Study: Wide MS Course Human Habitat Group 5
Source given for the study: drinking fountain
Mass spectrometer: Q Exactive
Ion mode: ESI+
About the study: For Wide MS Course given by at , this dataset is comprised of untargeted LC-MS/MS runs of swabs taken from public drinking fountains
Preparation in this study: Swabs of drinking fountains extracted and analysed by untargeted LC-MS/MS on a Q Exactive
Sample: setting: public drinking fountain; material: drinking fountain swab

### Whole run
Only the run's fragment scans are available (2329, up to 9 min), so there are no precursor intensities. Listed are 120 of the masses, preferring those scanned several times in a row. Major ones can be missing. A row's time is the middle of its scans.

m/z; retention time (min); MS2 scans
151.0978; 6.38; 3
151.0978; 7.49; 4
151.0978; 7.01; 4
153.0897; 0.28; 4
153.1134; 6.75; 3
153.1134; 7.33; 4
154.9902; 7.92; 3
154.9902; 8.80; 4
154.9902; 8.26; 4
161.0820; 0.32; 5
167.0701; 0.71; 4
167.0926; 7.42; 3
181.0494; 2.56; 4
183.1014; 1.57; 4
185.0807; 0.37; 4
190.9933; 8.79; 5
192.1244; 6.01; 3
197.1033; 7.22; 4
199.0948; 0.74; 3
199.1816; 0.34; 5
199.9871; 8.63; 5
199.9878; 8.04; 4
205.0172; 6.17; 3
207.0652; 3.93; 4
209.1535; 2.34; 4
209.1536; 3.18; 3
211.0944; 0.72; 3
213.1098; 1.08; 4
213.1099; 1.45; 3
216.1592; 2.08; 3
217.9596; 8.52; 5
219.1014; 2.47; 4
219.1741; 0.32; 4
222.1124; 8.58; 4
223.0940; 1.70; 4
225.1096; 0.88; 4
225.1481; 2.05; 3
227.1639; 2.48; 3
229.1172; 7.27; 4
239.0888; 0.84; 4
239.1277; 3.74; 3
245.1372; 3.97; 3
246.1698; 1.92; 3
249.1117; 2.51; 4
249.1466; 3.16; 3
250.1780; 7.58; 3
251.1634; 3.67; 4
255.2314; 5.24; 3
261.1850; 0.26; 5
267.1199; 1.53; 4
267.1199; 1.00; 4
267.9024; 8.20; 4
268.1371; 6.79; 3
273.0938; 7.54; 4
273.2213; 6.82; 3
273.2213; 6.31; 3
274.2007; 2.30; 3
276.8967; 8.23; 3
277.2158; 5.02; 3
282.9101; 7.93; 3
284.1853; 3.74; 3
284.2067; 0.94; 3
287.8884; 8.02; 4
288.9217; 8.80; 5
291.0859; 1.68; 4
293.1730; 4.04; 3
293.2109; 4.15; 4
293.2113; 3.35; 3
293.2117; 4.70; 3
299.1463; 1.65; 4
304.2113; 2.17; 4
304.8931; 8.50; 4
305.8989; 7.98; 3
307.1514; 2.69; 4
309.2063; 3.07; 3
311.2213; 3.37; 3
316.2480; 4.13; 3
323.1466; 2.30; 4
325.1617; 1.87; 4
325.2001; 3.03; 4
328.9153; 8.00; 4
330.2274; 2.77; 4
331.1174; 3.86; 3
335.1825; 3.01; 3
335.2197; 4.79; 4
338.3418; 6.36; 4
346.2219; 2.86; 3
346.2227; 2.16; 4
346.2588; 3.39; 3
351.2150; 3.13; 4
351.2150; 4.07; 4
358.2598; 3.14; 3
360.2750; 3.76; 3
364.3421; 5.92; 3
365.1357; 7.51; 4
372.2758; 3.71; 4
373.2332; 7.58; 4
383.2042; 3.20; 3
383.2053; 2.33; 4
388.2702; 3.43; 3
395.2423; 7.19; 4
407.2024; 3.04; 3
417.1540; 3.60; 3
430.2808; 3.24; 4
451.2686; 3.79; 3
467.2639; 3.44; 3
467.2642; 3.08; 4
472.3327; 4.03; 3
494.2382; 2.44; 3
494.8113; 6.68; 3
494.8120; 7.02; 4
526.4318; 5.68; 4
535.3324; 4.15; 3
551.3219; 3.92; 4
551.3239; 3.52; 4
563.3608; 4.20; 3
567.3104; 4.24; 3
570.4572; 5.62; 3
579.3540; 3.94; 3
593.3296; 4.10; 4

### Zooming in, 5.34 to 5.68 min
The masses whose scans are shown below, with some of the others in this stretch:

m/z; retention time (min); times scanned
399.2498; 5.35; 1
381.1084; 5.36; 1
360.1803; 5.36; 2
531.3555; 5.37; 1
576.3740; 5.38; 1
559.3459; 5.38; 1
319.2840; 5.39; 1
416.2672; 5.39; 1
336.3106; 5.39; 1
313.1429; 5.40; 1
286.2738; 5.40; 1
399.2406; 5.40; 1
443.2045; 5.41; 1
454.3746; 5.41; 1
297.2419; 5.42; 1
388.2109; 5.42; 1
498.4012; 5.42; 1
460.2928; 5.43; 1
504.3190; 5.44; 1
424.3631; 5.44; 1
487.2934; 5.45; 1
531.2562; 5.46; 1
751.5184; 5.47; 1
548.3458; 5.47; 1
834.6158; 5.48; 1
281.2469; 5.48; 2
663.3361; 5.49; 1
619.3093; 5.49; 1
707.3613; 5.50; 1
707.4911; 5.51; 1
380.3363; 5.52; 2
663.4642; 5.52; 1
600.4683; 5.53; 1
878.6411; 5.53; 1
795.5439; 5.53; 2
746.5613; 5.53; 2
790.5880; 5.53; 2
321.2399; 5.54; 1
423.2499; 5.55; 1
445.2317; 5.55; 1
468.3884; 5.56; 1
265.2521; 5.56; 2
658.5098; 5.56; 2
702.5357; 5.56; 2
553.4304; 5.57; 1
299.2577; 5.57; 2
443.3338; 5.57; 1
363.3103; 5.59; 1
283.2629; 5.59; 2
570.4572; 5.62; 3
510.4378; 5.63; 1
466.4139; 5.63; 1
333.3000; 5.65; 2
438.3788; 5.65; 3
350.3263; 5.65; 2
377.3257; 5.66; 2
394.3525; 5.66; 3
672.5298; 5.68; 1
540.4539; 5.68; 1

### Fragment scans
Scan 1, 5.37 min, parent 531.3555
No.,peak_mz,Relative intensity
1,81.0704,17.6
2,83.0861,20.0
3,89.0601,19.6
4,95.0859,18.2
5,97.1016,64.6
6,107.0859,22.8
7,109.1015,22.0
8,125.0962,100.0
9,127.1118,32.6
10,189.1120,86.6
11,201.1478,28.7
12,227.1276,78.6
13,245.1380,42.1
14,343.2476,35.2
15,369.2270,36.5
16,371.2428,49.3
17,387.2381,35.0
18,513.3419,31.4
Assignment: Tentative composition C28H51O9+.
Annotated peaks: 81.0704 C6H9+ | 83.0861 C6H11+ | 89.0601 C4H9O2+ | 95.0859 C7H11+ | 97.1016 C7H13+ | 107.0859 C8H11+ | 109.1015 C8H13+ | 127.1118 C8H15O+ | 189.1120 C9H17O4+ | 227.1276 C12H19O4+ | 245.1380 C12H21O5+ | 343.2476 C19H35O5+ | 369.2270 C20H33O6+ | 371.2428 C20H35O6+ | 387.2381 C20H35O7+ | 513.3419 C28H49O8+ (loss of H2O)

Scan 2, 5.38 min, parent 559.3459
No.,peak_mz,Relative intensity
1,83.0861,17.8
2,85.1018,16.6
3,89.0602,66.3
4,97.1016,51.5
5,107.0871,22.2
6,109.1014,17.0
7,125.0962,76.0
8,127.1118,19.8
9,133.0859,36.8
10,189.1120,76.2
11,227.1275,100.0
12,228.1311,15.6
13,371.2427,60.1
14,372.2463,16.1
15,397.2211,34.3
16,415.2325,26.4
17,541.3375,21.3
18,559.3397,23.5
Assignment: Tentative composition C29H51O10+.
Annotated peaks: 83.0861 C6H11+ | 85.1018 C6H13+ | 89.0602 C4H9O2+ | 97.1016 C7H13+ | 109.1014 C8H13+ | 127.1118 C8H15O+ | 133.0859 C6H13O3+ | 189.1120 C9H17O4+ | 227.1275 C12H19O4+ | 371.2427 C20H35O6+ | 397.2211 C21H33O7+ | 415.2325 C21H35O8+ | 541.3375 C29H49O9+ (loss of H2O)

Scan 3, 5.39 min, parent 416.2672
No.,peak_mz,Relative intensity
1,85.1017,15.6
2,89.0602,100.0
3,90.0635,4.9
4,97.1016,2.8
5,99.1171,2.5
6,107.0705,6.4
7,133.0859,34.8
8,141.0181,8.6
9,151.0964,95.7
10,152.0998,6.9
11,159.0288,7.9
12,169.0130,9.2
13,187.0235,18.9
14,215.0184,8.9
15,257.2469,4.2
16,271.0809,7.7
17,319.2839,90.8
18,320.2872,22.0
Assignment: [M+NH4]+ of C18H38O7S; a weak lead is 2-[2-(2-dodecoxyethoxy)ethoxy]ethyl hydrogen sulfate, CCCCCCCCCCCCOCCOCCOCCOS(=O)(=O)O or something close to it. Class: Organic sulfuric acids and derivatives.
Annotated peaks: 85.1017 C6H13+ | 89.0602 C4H9O2+ | 107.0705 C4H11O3+ | 133.0859 C6H13O3+ | 141.0181 C6H5O4+ | 151.0964 C6H15O4+ | 159.0288 C6H7O5+ | 257.2469 C16H33O2+ | 319.2839 C18H39O4+ (loss of H3NO3S)

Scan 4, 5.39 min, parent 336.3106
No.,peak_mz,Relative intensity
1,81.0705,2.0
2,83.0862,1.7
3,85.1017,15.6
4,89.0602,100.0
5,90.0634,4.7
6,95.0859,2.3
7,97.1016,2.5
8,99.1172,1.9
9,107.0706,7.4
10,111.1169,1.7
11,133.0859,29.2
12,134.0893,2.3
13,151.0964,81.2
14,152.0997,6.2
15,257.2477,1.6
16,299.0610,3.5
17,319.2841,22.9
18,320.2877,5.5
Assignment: [M+NH4]+ of C18H38O4; probably Triethylene Glycol Monododecyl Ether, CCCCCCCCCCCCOCCOCCOCCO or a near isomer. Class: Organooxygen compounds.
Annotated peaks: 85.1017 C6H13+ | 107.0706 C4H11O3+ | 151.0964 C6H15O4+ | 319.2841 C18H39O4+ (loss of NH3)

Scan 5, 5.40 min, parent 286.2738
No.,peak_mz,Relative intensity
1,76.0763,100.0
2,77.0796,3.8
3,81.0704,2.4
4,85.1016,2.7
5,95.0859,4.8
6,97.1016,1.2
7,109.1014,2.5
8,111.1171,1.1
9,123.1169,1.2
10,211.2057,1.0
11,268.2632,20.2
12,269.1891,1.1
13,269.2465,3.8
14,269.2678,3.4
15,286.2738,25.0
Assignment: [M+H]+ of C17H35NO2; a weak lead is N-(2-hydroxypropyl)tetradecanamide, CCCCCCCCCCCCCC(=O)NCC(C)O or something close to it.
Annotated peaks: 76.0763 C3H10NO+ | 95.0859 C7H11+ | 268.2632 C17H34NO+ (loss of H2O) | 286.2738 C17H36NO2+ precursor

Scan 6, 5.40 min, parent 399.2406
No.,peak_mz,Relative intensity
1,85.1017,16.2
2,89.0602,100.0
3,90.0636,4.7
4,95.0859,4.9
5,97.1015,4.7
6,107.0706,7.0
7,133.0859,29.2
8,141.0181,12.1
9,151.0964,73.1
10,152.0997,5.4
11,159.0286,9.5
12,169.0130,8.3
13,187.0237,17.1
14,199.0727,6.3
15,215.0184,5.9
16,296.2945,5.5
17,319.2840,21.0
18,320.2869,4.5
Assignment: Appears at about the same time as scan 3, and together they fit one molecule, C18H38O7S, as [M+NH4]+ there and [M+H]+ here. [M+H]+ of C18H38O7S; a weak lead is 2-[2-(2-dodecoxyethoxy)ethoxy]ethyl hydrogen sulfate, CCCCCCCCCCCCOCCOCCOCCOS(=O)(=O)O or something close to it.
Annotated peaks: 85.1017 C6H13+ | 89.0602 C4H9O2+ | 95.0859 C7H11+ | 97.1015 C7H13+ | 107.0706 C4H11O3+ | 133.0859 C6H13O3+ | 141.0181 C6H5O4+ | 151.0964 C6H15O4+ | 159.0286 C6H7O5+ | 319.2840 C18H39O4+ (loss of SO3)

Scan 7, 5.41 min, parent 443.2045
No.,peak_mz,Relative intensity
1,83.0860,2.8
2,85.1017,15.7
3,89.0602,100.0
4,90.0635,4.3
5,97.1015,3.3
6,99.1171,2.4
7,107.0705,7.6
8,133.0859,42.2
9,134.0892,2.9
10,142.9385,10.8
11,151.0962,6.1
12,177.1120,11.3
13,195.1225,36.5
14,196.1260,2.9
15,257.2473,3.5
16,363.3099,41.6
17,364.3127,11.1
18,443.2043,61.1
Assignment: Appears at about the same time as scan 3, and together they fit one molecule, C18H38O7S, as [M+NH4]+ there and [M+2Na-H]+ here. From this scan alone: Low-mass fragments fit 133.0859 C6H13O3+, 107.0705 C4H11O3+, 89.0602 C4H9O2+, 85.1017 C6H13+. Commonly read as 133.0859 (polyethylene glycol unit), 89.0602 (polyethylene glycol unit), though other structures fit. No confident formula. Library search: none.

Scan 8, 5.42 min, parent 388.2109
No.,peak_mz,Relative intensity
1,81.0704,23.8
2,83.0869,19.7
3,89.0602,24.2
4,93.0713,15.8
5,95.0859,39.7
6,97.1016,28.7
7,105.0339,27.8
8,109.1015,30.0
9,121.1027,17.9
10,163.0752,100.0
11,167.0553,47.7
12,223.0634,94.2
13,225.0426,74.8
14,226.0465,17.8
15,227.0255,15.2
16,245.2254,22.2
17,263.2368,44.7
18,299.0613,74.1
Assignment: Likely formula C22H26O5 ([M+NH4]+, ion C22H30NO5+).

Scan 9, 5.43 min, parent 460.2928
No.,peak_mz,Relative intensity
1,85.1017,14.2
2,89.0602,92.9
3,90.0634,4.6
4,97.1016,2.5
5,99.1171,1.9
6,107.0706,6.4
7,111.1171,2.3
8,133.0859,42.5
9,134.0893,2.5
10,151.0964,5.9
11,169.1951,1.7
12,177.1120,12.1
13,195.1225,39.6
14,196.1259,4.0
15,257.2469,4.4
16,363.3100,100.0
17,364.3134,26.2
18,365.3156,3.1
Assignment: [M+NH4]+ of C20H42O8S; probably CCCCCCCCCCCCOCCOCCOCCOCCOS(=O)(=O)O or a near isomer. Class: Organic sulfuric acids and derivatives.
Annotated peaks: 85.1017 C6H13+ | 89.0602 C4H9O2+ | 107.0706 C4H11O3+ | 133.0859 C6H13O3+ | 151.0964 C6H15O4+ | 177.1120 C8H17O4+ | 195.1225 C8H19O5+ | 257.2469 C16H33O2+ | 363.3100 C20H43O5+ (loss of H3NO3S)

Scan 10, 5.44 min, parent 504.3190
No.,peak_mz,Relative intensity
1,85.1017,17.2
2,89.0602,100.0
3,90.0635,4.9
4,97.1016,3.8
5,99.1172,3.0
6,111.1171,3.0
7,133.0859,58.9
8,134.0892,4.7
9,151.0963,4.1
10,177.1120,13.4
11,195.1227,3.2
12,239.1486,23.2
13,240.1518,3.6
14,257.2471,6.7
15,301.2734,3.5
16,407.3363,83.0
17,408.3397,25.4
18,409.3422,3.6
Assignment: [M+NH4]+ of C22H46O9S; probably C12-alkyl-5-ethoxy-sulfate, CCCCCCCCCCCCOCCOCCOCCOCCOCCOS(=O)(=O)O or a near isomer. Class: Organic sulfuric acids and derivatives.
Annotated peaks: 85.1017 C6H13+ | 89.0602 C4H9O2+ | 133.0859 C6H13O3+ | 151.0963 C6H15O4+ | 177.1120 C8H17O4+ | 239.1486 C10H23O6+ | 257.2471 C16H33O2+ | 407.3363 C22H47O6+ (loss of H3NO3S)

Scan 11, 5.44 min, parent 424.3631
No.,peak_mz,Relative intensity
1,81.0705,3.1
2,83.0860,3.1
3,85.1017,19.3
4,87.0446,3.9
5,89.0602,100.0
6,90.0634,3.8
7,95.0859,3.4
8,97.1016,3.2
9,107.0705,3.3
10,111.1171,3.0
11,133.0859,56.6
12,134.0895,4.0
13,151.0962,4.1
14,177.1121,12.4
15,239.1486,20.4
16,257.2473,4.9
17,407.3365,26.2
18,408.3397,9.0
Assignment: [M+NH4]+ of C22H46O6; probably Laureth-5, CCCCCCCCCCCCOCCOCCOCCOCCOCCO or a near isomer. Class: Organooxygen compounds.
Annotated peaks: 85.1017 C6H13+ | 151.0962 C6H15O4+ | 239.1486 C10H23O6+ | 407.3365 C22H47O6+ (loss of NH3)

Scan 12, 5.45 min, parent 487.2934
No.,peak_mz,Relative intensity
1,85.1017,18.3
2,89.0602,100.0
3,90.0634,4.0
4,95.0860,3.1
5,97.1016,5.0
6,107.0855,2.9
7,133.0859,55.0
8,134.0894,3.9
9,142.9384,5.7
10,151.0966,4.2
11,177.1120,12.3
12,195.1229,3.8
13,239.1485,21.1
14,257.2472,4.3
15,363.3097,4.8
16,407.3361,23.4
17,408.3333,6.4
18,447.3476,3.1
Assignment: Appears at about the same time as scan 10, and the two masses fit one molecule, C22H46O9S, as [M+NH4]+ there and [M+H]+ here. [M+H]+ of C22H46O9S; a weak lead is C12-alkyl-5-ethoxy-sulfate, CCCCCCCCCCCCOCCOCCOCCOCCOCCOS(=O)(=O)O or something close to it. Class: Organic sulfuric acids and derivatives.
Annotated peaks: 85.1017 C6H13+ | 89.0602 C4H9O2+ | 97.1016 C7H13+ | 133.0859 C6H13O3+ | 151.0966 C6H15O4+ | 177.1120 C8H17O4+ | 239.1485 C10H23O6+ | 257.2472 C16H33O2+ | 363.3097 C20H43O5+ | 407.3361 C22H47O6+ (loss of SO3)

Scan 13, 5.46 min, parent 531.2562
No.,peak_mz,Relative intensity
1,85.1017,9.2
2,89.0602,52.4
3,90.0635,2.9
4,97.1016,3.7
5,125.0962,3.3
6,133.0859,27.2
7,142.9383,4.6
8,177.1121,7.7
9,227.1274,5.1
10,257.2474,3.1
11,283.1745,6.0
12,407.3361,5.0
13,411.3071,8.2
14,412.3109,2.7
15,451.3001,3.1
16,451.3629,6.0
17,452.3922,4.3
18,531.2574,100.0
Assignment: Appears at about the same time as scan 10, and the two masses fit one molecule, C22H46O9S, as [M+NH4]+ there and [M+2Na-H]+ here. Without that clue: Low-mass fragments fit 133.0859 C6H13O3+, 97.1016 C7H13+, 89.0602 C4H9O2+, 85.1017 C6H13+. Commonly read as 133.0859 (polyethylene glycol unit), 89.0602 (polyethylene glycol unit), though other structures fit. No confident formula. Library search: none.

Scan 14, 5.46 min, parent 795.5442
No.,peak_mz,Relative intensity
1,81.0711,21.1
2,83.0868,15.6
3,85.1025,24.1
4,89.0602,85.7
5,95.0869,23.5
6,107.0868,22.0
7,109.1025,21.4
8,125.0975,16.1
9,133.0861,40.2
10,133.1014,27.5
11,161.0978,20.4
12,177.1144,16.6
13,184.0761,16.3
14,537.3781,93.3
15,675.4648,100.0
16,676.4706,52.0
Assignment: Tentative composition C39H80NaO14+. This ion alone may not settle the call.

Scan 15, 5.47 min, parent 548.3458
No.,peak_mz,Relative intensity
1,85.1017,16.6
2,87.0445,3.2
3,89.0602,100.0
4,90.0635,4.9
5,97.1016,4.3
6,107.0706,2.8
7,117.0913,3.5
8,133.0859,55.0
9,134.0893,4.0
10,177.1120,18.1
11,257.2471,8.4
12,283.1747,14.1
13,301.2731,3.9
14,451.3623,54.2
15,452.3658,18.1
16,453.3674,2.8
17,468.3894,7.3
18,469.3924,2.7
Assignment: [M+NH4]+ of C24H50O10S; a weak lead is CCCCCCCCCCCCOCCOCCOCCOCCOCCOCCOS(=O)(=O)O or something close to it. Class: Organic sulfuric acids and derivatives.
Annotated peaks: 85.1017 C6H13+ | 89.0602 C4H9O2+ | 97.1016 C7H13+ | 133.0859 C6H13O3+ | 177.1120 C8H17O4+ | 257.2471 C16H33O2+ | 283.1747 C12H27O7+ | 451.3623 C24H51O7+ (loss of H3NO3S)

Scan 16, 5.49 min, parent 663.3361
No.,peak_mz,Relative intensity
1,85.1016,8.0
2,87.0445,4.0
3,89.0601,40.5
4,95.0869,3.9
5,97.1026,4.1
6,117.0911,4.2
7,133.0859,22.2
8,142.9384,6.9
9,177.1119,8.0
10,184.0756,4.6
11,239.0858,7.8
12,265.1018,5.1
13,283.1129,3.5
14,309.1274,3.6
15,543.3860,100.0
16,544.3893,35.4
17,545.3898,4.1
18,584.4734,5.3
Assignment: Low-mass fragments fit 133.0859 C6H13O3+, 89.0601 C4H9O2+, 85.1016 C6H13+. Commonly read as 133.0859 (polyethylene glycol unit), 89.0601 (polyethylene glycol unit), though other structures fit. No confident formula. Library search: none.

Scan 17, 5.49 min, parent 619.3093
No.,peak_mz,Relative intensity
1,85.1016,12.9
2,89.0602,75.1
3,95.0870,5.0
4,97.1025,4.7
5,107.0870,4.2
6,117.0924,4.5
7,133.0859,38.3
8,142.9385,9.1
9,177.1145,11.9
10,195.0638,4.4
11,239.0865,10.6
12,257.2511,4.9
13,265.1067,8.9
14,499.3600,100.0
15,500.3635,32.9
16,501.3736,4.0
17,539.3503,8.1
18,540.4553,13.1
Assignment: Low-mass fragments fit 133.0859 C6H13O3+, 89.0602 C4H9O2+, 85.1016 C6H13+. Commonly read as 133.0859 (polyethylene glycol unit), 89.0602 (polyethylene glycol unit), though other structures fit. No confident formula. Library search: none.

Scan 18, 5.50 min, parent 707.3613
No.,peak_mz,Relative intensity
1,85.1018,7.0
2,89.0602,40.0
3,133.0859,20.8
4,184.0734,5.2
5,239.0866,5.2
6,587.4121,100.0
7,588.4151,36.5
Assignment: Low-mass fragments fit 133.0859 C6H13O3+, 89.0602 C4H9O2+, 85.1018 C6H13+. Commonly read as 133.0859 (polyethylene glycol unit), 89.0602 (polyethylene glycol unit), though other structures fit. No confident formula. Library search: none.

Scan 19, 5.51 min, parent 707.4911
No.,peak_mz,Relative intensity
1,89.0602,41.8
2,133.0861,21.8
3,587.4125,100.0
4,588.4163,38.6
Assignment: Likely formula C35H72O12 ([M+Na]+, ion C35H72NaO12+). Class: Organooxygen compounds. This ion alone may not settle the call.
Annotated peaks: 89.0602 C4H9O2+ | 133.0861 C6H13O3+ | 587.4125 C30H60NaO9+

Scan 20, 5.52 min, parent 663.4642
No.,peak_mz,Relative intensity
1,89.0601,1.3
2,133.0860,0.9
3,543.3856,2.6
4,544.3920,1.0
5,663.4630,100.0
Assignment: [M+Na]+ of C33H68O11; a weak lead is C13-Alcohol-10-ethoxylate, CCCCCCCCCCCCCOCCOCCOCCOCCOCCOCCOCCOCCOCCOCCO or something close to it. This ion alone may not settle the call.
Annotated peaks: 89.0601 C4H9O2+ | 133.0860 C6H13O3+ | 543.3856 C28H56NaO8+ | 663.4630 C33H68NaO11+ precursor

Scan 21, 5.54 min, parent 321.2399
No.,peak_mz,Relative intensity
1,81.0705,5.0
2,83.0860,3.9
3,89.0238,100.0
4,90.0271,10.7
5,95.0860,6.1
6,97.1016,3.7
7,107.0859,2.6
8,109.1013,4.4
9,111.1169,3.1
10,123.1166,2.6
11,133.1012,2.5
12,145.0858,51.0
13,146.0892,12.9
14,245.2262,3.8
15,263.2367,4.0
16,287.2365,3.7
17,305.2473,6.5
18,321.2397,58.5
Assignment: Tentative composition C18H34NaO3+. This scan alone may not settle the call.
Annotated peaks: 81.0705 C6H9+ | 89.0238 C3H5O3+ | 95.0860 C7H11+ | 109.1013 C8H13+ | 145.0858 C7H13O3+ | 321.2397 C18H34NaO3+ precursor

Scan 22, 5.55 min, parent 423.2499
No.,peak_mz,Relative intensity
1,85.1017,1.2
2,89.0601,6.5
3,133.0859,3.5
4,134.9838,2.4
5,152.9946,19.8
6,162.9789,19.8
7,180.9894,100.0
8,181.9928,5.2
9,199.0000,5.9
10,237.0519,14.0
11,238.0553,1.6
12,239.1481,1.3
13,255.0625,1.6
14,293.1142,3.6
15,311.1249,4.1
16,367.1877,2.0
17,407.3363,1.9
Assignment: [M+H]+ of C20H39O7P, probably dibutyl 2-dibutoxyphosphorylbutanedioate, CCCCOC(=O)CC(C(=O)OCCCC)P(=O)(OCCCC)OCCCC.
Structure candidates for C20H39O7P [M+H]+, most likely first: dibutyl 2-dibutoxyphosphorylbutanedioate, CCCCOC(=O)CC(C(=O)OCCCC)P(=O)(OCCCC)OCCCC 0.75 | other 0.25
Annotated peaks: 89.0601 C4H9O2+ | 152.9946 C3H6O5P+ | 162.9789 C4H4O5P+ | 180.9894 C4H6O6P+ | 199.0000 C4H8O7P+ | 237.0519 C8H14O6P+ | 311.1249 C12H24O7P+

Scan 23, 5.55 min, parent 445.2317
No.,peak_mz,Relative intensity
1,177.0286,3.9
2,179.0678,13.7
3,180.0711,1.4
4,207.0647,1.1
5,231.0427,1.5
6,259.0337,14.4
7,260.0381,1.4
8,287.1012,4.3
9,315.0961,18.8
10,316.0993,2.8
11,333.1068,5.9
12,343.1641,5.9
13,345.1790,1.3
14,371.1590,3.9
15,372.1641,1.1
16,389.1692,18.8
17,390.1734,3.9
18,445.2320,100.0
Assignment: Appears at about the same time as scan 22, and together they fit one molecule, C20H39O7P, as [M+H]+ there and [M+Na]+ here. Tentatively dibutyl 2-dibutoxyphosphorylbutanedioate, CCCCOC(=O)CC(C(=O)OCCCC)P(=O)(OCCCC)OCCCC (C20H39O7P, [M+Na]+).
Structure candidates for C20H39O7P [M+Na]+, most likely first: dibutyl 2-dibutoxyphosphorylbutanedioate, CCCCOC(=O)CC(C(=O)OCCCC)P(=O)(OCCCC)OCCCC 0.54 | CC(C)COC(=O)CC(C(=O)OCC(C)C)P(=O)(OCC(C)C)OCC(C)C (in silico) 0.06 | other 0.40
Annotated peaks: 177.0286 C4H11NaO4P+ | 179.0678 C8H12NaO3+ | 207.0647 C11H11O4+ | 259.0337 C8H13NaO6P+ | 287.1012 C11H21NaO5P+ | 315.0961 C12H21NaO6P+ | 333.1068 C12H23NaO7P+ | 343.1641 C15H29NaO5P+ | 371.1590 C16H29NaO6P+ (loss of C4H10O) | 389.1692 C16H31NaO7P+ (loss of C4H8) | 445.2320 C20H39NaO7P+ precursor

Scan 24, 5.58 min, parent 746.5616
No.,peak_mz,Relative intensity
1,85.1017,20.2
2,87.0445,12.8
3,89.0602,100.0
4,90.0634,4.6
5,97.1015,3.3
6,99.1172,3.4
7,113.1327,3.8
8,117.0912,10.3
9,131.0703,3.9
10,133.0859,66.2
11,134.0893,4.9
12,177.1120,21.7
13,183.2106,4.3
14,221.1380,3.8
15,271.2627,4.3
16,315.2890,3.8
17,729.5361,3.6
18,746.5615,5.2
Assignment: [M+NH4]+ of C37H76O13; a weak lead is CCCCCCCCCCCCCOCCOCCOCCOCCOCCOCCOCCOCCOCCOCCOCCOCCO or something close to it.
Structure candidates for C37H76O13 [M+NH4]+, most likely first: CCCCCCCCCCCCCOCCOCCOCCOCCOCCOCCOCCOCCOCCOCCOCCOCCO 0.37 | CC(C)CCCCCCCCCCOCCOCCOCCOCCOCCOCCOCCOCCOCCOCCOCCOCCO 0.04 | other 0.59
Annotated peaks: 85.1017 C6H13+ | 87.0445 C4H7O2+ | 89.0602 C4H9O2+ | 117.0912 C6H13O2+ | 133.0859 C6H13O3+ | 177.1120 C8H17O4+ | 183.2106 C13H27+ | 271.2627 C17H35O2+ | 746.5615 C37H80NO13+ precursor

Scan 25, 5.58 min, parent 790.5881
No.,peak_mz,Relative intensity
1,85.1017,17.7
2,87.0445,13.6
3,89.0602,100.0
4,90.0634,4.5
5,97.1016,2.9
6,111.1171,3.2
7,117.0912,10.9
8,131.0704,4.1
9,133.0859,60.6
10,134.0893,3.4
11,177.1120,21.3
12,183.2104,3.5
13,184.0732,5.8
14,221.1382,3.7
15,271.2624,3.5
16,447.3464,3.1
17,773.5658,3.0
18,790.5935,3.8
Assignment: Likely formula C39H80O14 ([M+NH4]+, ion C39H84NO14+).
Structure candidates for C39H80O14 [M+NH4]+, most likely first: CCCCCCCCCCCCCOCCOCCOCCOCCOCCOCCOCCOCCOCCOCCOCCOCCOCCO 0.45 | CC(C)CCCCCCCCCCOCCOCCOCCOCCOCCOCCOCCOCCOCCOCCOCCOCCOCCO 0.05 | other 0.50
Annotated peaks: 85.1017 C6H13+ | 87.0445 C4H7O2+ | 89.0602 C4H9O2+ | 117.0912 C6H13O2+ | 131.0704 C6H11O3+ | 133.0859 C6H13O3+ | 177.1120 C8H17O4+ | 790.5935 C39H84NO14+ precursor

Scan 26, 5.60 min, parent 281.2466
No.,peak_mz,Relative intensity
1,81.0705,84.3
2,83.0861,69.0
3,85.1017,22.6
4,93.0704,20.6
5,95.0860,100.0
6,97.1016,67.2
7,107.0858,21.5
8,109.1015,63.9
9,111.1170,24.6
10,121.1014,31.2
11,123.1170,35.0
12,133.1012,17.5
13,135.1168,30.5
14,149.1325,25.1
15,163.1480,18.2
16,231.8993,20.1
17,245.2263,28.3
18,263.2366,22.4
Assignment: Ion formula C18H33O2+; adduct and structure open.
Annotated peaks: 81.0705 C6H9+ | 83.0861 C6H11+ | 85.1017 C6H13+ | 93.0704 C7H9+ | 95.0860 C7H11+ | 97.1016 C7H13+ | 107.0858 C8H11+ | 109.1015 C8H13+ | 111.1170 C8H15+ | 121.1014 C9H13+ | 123.1170 C9H15+ | 133.1012 C10H13+ | 135.1168 C10H15+ | 149.1325 C11H17+ | 163.1480 C12H19+ | 245.2263 C18H29+ (loss of 2 H2O) | 263.2366 C18H31O+ (loss of H2O)

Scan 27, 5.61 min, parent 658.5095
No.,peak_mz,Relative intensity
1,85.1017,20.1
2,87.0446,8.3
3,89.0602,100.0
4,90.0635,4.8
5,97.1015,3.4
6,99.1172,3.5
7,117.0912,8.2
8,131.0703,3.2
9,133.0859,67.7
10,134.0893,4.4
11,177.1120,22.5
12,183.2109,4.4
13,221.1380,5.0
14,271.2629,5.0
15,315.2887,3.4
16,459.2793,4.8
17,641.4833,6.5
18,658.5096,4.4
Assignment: Appears at about the same time as scan 20, and the two masses fit one molecule, C33H68O11, as [M+Na]+ there and [M+NH4]+ here. That would make the ion C33H72NO11+.
Annotated peaks: 85.1017 C6H13+ | 87.0446 C4H7O2+ | 89.0602 C4H9O2+ | 97.1015 C7H13+ | 99.1172 C7H15+ | 117.0912 C6H13O2+ | 131.0703 C6H11O3+ | 133.0859 C6H13O3+ | 177.1120 C8H17O4+ | 221.1380 C10H21O5+ | 271.2629 C17H35O2+ | 315.2887 C19H39O3+ | 641.4833 C33H69O11+ (loss of NH3) | 658.5096 C33H72NO11+ precursor

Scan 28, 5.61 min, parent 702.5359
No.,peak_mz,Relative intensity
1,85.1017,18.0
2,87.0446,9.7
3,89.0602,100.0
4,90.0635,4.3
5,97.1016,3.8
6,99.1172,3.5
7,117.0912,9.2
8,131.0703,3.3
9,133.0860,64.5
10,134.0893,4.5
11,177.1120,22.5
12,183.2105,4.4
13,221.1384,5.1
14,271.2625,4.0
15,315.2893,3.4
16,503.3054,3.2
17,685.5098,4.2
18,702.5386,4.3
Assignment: Elutes with scan 19, and the two masses fit one molecule, C35H72O12, as [M+Na]+ there and [M+NH4]+ here. The ion is then C35H76NO12+.
Structure candidates for C35H72O12 [M+NH4]+, most likely first: CCCCCCCCCCCCCOCCOCCOCCOCCOCCOCCOCCOCCOCCOCCOCCO 0.47 | CC(C)CCCCCCCCCCOCCOCCOCCOCCOCCOCCOCCOCCOCCOCCOCCO 0.04 | other 0.49
Annotated peaks: 85.1017 C6H13+ | 87.0446 C4H7O2+ | 89.0602 C4H9O2+ | 117.0912 C6H13O2+ | 133.0860 C6H13O3+ | 177.1120 C8H17O4+ | 183.2105 C13H27+ | 221.1384 C10H21O5+ | 685.5098 C35H73O12+ (loss of NH3) | 702.5386 C35H76NO12+ precursor

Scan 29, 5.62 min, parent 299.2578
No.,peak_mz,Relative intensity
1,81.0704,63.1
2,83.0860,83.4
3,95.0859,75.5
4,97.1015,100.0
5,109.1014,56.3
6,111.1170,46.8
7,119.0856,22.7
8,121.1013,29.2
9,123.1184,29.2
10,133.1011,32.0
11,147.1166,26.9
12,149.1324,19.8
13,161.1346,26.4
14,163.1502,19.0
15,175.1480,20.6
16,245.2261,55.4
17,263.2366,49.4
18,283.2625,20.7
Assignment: Likely formula C18H34O3 ([M+H]+, ion C18H35O3+).
Structure candidates for C18H34O3 [M+H]+, most likely first: FA 18:1+1O, CCCCCCCCC1OC1CCCCCCCC(=O)O 0.31 | 10-Oxooctadecanoic acid, CCCCCCCCC(=O)CCCCCCCCC(=O)O 0.05 | 12-Oxooctadecanoic acid, CCCCCCC(=O)CCCCCCCCCCC(=O)O 0.04 | other 0.60
Annotated peaks: 81.0704 C6H9+ | 83.0860 C6H11+ | 95.0859 C7H11+ | 97.1015 C7H13+ | 109.1014 C8H13+ | 111.1170 C8H15+ | 119.0856 C9H11+ | 121.1013 C9H13+ | 133.1011 C10H13+ | 147.1166 C11H15+ | 149.1324 C11H17+ | 245.2261 C18H29+ (loss of 3 H2O) | 263.2366 C18H31O+ (loss of 2 H2O)

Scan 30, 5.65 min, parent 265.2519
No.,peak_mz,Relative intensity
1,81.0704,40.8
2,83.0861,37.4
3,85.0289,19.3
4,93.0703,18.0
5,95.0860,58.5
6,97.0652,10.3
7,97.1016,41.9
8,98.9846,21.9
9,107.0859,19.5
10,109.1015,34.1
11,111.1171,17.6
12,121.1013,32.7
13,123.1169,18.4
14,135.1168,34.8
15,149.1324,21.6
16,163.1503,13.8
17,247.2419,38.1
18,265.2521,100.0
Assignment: Ion formula C18H33O+; adduct and structure open. Class: Fatty Acyls.
Annotated peaks: 81.0704 C6H9+ | 83.0861 C6H11+ | 93.0703 C7H9+ | 95.0860 C7H11+ | 97.0652 C6H9O+ | 97.1016 C7H13+ | 107.0859 C8H11+ | 109.1015 C8H13+ | 111.1171 C8H15+ | 121.1013 C9H13+ | 123.1169 C9H15+ | 135.1168 C10H15+ | 149.1324 C11H17+ | 247.2419 C18H31+ (loss of H2O) | 265.2521 C18H33O+ precursor

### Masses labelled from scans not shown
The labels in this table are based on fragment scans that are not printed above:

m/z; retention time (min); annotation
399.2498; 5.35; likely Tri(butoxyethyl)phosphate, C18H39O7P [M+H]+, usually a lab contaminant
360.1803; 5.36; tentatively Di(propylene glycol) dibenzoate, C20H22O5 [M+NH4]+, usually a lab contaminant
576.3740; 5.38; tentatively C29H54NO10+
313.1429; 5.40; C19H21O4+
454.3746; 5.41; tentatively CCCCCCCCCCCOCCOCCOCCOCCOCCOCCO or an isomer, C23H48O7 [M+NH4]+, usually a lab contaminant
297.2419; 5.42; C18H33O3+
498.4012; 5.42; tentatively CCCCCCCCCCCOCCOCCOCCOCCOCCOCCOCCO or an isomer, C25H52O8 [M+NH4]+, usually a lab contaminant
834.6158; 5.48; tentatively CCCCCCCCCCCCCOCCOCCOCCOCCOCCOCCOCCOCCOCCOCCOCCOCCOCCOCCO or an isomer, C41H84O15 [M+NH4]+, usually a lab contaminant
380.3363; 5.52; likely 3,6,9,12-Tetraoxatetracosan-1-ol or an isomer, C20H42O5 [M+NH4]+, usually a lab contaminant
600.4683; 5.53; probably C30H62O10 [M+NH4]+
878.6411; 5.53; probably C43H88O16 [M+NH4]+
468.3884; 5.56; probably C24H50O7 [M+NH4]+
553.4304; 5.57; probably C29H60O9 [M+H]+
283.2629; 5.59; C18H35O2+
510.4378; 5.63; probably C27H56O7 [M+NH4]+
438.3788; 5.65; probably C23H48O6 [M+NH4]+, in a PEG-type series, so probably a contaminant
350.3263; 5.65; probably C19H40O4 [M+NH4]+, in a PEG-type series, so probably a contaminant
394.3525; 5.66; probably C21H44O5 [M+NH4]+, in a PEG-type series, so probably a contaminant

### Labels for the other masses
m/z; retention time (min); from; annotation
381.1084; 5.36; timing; probably [M+K]+ of the molecule that gives 360.1803 (tentatively Di(propylene glycol) dibenzoate), usually a lab contaminant
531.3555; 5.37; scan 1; tentatively C28H51O9+
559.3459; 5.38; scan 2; tentatively C29H51O10+
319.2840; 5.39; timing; probably [M+H]+ of the molecule that gives 336.3106 (likely Triethylene Glycol Monododecyl Ether or an isomer), usually a lab contaminant
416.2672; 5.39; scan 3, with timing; probably [M+NH4]+ of the molecule that gives 399.2406 (C18H38O7S), usually a lab contaminant
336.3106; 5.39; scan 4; likely Triethylene Glycol Monododecyl Ether or an isomer, C18H38O4 [M+NH4]+, usually a lab contaminant
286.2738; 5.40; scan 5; tentatively N-(2-hydroxypropyl)tetradecanamide or an isomer, C17H35NO2 [M+H]+, usually a lab contaminant
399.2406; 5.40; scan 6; tentatively 2-[2-(2-dodecoxyethoxy)ethoxy]ethyl hydrogen sulfate or an isomer, C18H38O7S [M+H]+, usually a lab contaminant
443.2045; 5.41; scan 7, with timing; probably [M+2Na-H]+ of the molecule that gives 399.2406 (C18H38O7S), usually a lab contaminant
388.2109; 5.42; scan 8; probably C22H26O5 [M+NH4]+
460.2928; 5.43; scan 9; likely CCCCCCCCCCCCOCCOCCOCCOCCOS(=O)(=O)O or an isomer, C20H42O8S [M+NH4]+, usually a lab contaminant
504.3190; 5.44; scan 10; likely C12-alkyl-5-ethoxy-sulfate or an isomer, C22H46O9S [M+NH4]+, usually a lab contaminant
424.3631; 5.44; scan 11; likely Laureth-5 or an isomer, C22H46O6 [M+NH4]+, usually a lab contaminant
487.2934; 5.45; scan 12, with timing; probably [M+H]+ of the molecule that gives 504.3190 (likely C12-alkyl-5-ethoxy-sulfate or an isomer), usually a lab contaminant
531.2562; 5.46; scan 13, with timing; probably [M+2Na-H]+ of the molecule that gives 504.3190 (likely C12-alkyl-5-ethoxy-sulfate or an isomer), usually a lab contaminant
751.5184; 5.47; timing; probably [M+Na]+ of the molecule that gives 746.5613 (C37H76O13), usually a lab contaminant
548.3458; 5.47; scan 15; tentatively CCCCCCCCCCCCOCCOCCOCCOCCOCCOCCOS(=O)(=O)O or an isomer, C24H50O10S [M+NH4]+, usually a lab contaminant
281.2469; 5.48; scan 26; C18H33O2+
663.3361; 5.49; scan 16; unassigned
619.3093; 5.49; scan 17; unassigned
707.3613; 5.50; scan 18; unassigned
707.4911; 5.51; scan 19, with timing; probably [M+Na]+ of the molecule that gives 702.5357 (C35H72O12)
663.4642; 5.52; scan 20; tentatively C13-Alcohol-10-ethoxylate or an isomer, C33H68O11 [M+Na]+, usually a lab contaminant
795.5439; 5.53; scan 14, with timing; probably [M+Na]+ of the molecule that gives 790.5880 (C39H80O14)
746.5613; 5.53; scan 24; tentatively CCCCCCCCCCCCCOCCOCCOCCOCCOCCOCCOCCOCCOCCOCCOCCOCCO or an isomer, C37H76O13 [M+NH4]+, usually a lab contaminant
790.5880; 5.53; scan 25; probably C39H80O14 [M+NH4]+
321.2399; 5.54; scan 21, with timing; probably [M+Na]+ of the molecule that gives 299.2577 (C18H34O3)
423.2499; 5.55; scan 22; likely dibutyl 2-dibutoxyphosphorylbutanedioate, C20H39O7P [M+H]+, usually a lab contaminant
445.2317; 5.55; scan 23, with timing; probably [M+Na]+ of the molecule that gives 423.2499 (likely dibutyl 2-dibutoxyphosphorylbutanedioate), usually a lab contaminant
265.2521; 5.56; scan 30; C18H33O+
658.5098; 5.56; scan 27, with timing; probably [M+NH4]+ of the molecule that gives 663.4642 (tentatively C13-Alcohol-10-ethoxylate or an isomer), usually a lab contaminant
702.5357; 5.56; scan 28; probably C35H72O12 [M+NH4]+
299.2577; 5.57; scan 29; probably C18H34O3 [M+H]+
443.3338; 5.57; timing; probably [M+Na]+ of the molecule that gives 438.3788 (C23H48O6), in a PEG-type series, so probably a contaminant
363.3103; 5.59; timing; probably [M+H]+ of the molecule that gives 380.3363 (likely 3,6,9,12-Tetraoxatetracosan-1-ol or an isomer), usually a lab contaminant
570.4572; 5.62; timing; probably [M+NH4]+ of the molecule that gives 553.4304 (C29H60O9)
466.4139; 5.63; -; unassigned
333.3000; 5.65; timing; probably [M+H]+ of the molecule that gives 350.3263 (C19H40O4), in a PEG-type series, so probably a contaminant
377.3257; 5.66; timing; probably [M+H]+ of the molecule that gives 394.3525 (C21H44O5), in a PEG-type series, so probably a contaminant
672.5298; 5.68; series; likely an ethoxylated polymer, one of a series 44.026 Da apart in neutral mass
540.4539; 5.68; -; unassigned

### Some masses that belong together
- At 5.36 min, 2 masses probably come from one molecule, tentatively Di(propylene glycol) dibenzoate (C20H22O5), usually a lab contaminant: 360.1803 [M+NH4]+ and 381.1084 [M+K]+.
- At 5.39 min, 2 masses probably come from one molecule, likely Triethylene Glycol Monododecyl Ether or an isomer (C18H38O4), usually a lab contaminant: 336.3106 [M+NH4]+ and 319.2840 [M+H]+.
- At 5.40 min, 3 masses probably come from one molecule, tentatively 2-[2-(2-dodecoxyethoxy)ethoxy]ethyl hydrogen sulfate or an isomer (C18H38O7S), usually a lab contaminant: 399.2406 [M+H]+, 416.2672 [M+NH4]+ and 443.2045 [M+2Na-H]+.
- At 5.44 min, 3 masses probably come from one molecule, likely C12-alkyl-5-ethoxy-sulfate or an isomer (C22H46O9S), usually a lab contaminant: 504.3190 [M+NH4]+, 487.2934 [M+H]+ and 531.2562 [M+2Na-H]+.
- At 5.52 min, 2 masses probably come from one molecule, likely 3,6,9,12-Tetraoxatetracosan-1-ol or an isomer (C20H42O5), usually a lab contaminant: 380.3363 [M+NH4]+ and 363.3103 [M+H]+.
- At 5.52 min, 2 masses probably come from one molecule, tentatively C13-Alcohol-10-ethoxylate or an isomer (C33H68O11), usually a lab contaminant: 663.4642 [M+Na]+ and 658.5098 [M+NH4]+.
- At 5.53 min, 2 masses probably come from one molecule, tentatively CCCCCCCCCCCCCOCCOCCOCCOCCOCCOCCOCCOCCOCCOCCOCCOCCO or an isomer (C37H76O13), usually a lab contaminant: 746.5613 [M+NH4]+ and 751.5184 [M+Na]+.
- At 5.53 min, 2 masses probably come from one molecule, C39H80O14: 790.5880 [M+NH4]+ and 795.5439 [M+Na]+.
- At 5.55 min, 2 masses probably come from one molecule, likely dibutyl 2-dibutoxyphosphorylbutanedioate (C20H39O7P), usually a lab contaminant: 423.2499 [M+H]+ and 445.2317 [M+Na]+.
- At 5.56 min, 2 masses probably come from one molecule, C35H72O12: 702.5357 [M+NH4]+ and 707.4911 [M+Na]+.
- At 5.57 min, 2 masses probably come from one molecule, C29H60O9: 553.4304 [M+H]+ and 570.4572 [M+NH4]+.
- At 5.57 min, 2 masses probably come from one molecule, C18H34O3: 299.2577 [M+H]+ and 321.2399 [M+Na]+.
- At 5.65 min, 2 masses probably come from one molecule, C23H48O6, in a PEG-type series, so probably a contaminant: 438.3788 [M+NH4]+ and 443.3338 [M+Na]+.
- At 5.65 min, 2 masses probably come from one molecule, C19H40O4, in a PEG-type series, so probably a contaminant: 350.3263 [M+NH4]+ and 333.3000 [M+H]+.
- At 5.66 min, 2 masses probably come from one molecule, C21H44O5, in a PEG-type series, so probably a contaminant: 394.3525 [M+NH4]+ and 377.3257 [M+H]+.